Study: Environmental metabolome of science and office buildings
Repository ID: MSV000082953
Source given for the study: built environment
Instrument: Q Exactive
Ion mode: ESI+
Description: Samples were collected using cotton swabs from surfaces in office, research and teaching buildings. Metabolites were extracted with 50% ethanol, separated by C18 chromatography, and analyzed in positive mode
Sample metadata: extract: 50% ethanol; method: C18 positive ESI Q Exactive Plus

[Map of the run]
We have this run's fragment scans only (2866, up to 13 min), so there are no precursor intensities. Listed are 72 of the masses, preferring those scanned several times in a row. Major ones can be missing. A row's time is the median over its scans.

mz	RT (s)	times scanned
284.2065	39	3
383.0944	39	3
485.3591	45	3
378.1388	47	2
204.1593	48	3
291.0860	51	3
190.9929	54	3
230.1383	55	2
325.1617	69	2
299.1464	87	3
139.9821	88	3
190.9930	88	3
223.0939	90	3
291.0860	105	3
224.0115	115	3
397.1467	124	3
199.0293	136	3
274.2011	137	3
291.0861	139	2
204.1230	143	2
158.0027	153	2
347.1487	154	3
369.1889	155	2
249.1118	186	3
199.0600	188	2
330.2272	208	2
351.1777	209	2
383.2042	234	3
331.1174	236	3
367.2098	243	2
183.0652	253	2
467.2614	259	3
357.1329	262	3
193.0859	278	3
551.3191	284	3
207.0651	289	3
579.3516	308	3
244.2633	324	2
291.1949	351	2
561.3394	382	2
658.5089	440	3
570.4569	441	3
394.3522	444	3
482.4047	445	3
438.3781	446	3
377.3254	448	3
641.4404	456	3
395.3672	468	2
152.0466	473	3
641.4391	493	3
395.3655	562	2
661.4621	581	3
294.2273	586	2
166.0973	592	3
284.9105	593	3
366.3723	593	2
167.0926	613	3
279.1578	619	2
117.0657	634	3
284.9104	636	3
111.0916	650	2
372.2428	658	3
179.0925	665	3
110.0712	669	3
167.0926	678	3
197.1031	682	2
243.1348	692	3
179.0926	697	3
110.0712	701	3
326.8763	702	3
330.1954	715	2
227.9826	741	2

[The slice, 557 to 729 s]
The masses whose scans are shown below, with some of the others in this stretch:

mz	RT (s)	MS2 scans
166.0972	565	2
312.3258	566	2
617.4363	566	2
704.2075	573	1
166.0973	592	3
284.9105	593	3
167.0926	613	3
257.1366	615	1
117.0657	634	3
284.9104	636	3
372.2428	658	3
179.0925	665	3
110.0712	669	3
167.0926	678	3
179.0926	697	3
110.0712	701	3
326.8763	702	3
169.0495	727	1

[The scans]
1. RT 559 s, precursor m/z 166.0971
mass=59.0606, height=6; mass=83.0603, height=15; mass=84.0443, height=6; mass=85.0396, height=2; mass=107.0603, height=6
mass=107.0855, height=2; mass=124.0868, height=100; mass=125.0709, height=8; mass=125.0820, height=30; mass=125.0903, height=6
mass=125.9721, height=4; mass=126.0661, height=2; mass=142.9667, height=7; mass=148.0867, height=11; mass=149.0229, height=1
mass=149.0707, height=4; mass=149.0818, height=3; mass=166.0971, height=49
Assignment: C8H12N3O+; most likely C8H11N3O as [M+H]+. No structure assigned.
Assigned peaks: 166.0971 C8H12N3O+ (precursor); 148.0867 C8H10N3+ (loss of H2O); 125.0709 C6H9N2O+ (loss of C2H3N); 124.0868 C6H10N3+ (loss of C2H2O); 107.0603 C6H7N2+ (loss of C2H5NO); 84.0443 C4H6NO+ (loss of C4H6N2); 83.0603 C4H7N2+ (loss of C4H5NO); 59.0606 C2H7N2+
Chance of each structure for C8H11N3O [M+H]+: N-(2,5-dimethylpyrimidin-4-yl)acetamide, CC(=O)Nc1nc(C)ncc1C (in silico) 0.09; CC(=O)Nc1cnc(C)nc1C (in silico) 0.04; CC(=O)Nc1nc(C)cnc1C (in silico) 0.04; other 0.83

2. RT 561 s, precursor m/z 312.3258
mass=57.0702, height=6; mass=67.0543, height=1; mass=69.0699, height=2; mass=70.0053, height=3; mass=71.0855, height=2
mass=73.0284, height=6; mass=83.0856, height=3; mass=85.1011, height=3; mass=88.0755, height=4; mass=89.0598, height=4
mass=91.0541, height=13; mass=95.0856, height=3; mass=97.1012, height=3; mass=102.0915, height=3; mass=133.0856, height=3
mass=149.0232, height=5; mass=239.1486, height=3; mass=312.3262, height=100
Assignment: Composition C20H42NO+; not identified further.

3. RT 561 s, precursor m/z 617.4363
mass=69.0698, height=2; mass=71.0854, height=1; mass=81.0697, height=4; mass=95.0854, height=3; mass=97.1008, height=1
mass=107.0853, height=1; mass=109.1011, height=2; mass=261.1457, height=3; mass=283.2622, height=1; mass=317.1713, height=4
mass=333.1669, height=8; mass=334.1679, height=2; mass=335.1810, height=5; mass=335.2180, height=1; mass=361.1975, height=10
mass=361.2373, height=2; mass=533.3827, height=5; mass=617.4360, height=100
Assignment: Ion formula probably C35H62NaO7+. Another ion of the same compound would help confirm this.
Assigned peaks: 617.4360 C35H62NaO7+ (precursor); 361.2373 C22H33O4+; 361.1975 C19H30NaO5+; 335.2180 C18H32NaO4+; 333.1669 C17H26NaO5+; 317.1713 C17H26NaO4+; 283.2622 C18H35O2+; 261.1457 C14H22NaO3+; 109.1011 C8H13+; 107.0853 C8H11+; 97.1008 C7H13+; 95.0854 C7H11+; 81.0697 C6H9+; 71.0854 C5H11+; 69.0698 C5H9+

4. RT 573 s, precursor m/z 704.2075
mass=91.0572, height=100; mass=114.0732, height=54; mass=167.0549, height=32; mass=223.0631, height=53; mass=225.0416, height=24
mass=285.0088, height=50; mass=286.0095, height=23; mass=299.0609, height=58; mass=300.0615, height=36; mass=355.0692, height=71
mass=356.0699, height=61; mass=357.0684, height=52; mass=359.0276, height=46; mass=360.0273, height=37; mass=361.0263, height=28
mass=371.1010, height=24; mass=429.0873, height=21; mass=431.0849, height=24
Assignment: Likely siloxane background ion.

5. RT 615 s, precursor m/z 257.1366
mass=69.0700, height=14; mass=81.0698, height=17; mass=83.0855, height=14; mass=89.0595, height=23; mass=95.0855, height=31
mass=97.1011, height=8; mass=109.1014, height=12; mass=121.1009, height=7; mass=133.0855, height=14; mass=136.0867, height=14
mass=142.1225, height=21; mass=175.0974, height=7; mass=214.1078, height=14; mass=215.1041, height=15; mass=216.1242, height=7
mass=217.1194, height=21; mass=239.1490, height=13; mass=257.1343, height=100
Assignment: Fragments with one fitting formula: 136.0867 C7H10N3+, 133.0855 C6H13O3+, 109.1014 C8H13+, 97.1011 C7H13+, 95.0855 C7H11+, 89.0595 C4H9O2+, 83.0855 C6H11+, 81.0698 C6H9+, 69.0700 C5H9+. Often a marker: 133.0855 (polyethylene glycol unit), 89.0595 (polyethylene glycol unit); isomers are possible. No confident formula. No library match.

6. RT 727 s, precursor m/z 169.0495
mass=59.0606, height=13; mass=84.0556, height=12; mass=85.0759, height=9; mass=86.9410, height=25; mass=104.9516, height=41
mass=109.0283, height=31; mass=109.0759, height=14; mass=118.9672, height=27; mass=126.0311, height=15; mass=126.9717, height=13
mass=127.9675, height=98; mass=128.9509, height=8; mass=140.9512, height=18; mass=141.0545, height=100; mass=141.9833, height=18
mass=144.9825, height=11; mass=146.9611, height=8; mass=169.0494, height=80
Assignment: C8H9O4+; most likely C8H8O4 as [M+H]+. No structure assigned. Some main peaks are unassigned, so the spectrum may be mixed.

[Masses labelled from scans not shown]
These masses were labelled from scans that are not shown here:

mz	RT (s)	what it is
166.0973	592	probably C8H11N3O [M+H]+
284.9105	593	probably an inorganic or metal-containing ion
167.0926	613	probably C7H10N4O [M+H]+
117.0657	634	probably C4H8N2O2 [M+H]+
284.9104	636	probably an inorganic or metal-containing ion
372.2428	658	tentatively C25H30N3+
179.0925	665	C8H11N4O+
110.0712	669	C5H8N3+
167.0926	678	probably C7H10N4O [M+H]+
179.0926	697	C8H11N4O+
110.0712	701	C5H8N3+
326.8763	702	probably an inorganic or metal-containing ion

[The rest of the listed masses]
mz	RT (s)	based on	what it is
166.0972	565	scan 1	probably C8H11N3O [M+H]+
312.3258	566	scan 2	probably C20H42NO+
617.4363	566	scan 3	tentatively C35H62NaO7+
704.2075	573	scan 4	probably a siloxane background ion
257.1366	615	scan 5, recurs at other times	unknown (perhaps background, or a peak's tail)
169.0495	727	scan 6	probably C8H8O4 [M+H]+ (the spectrum may be mixed)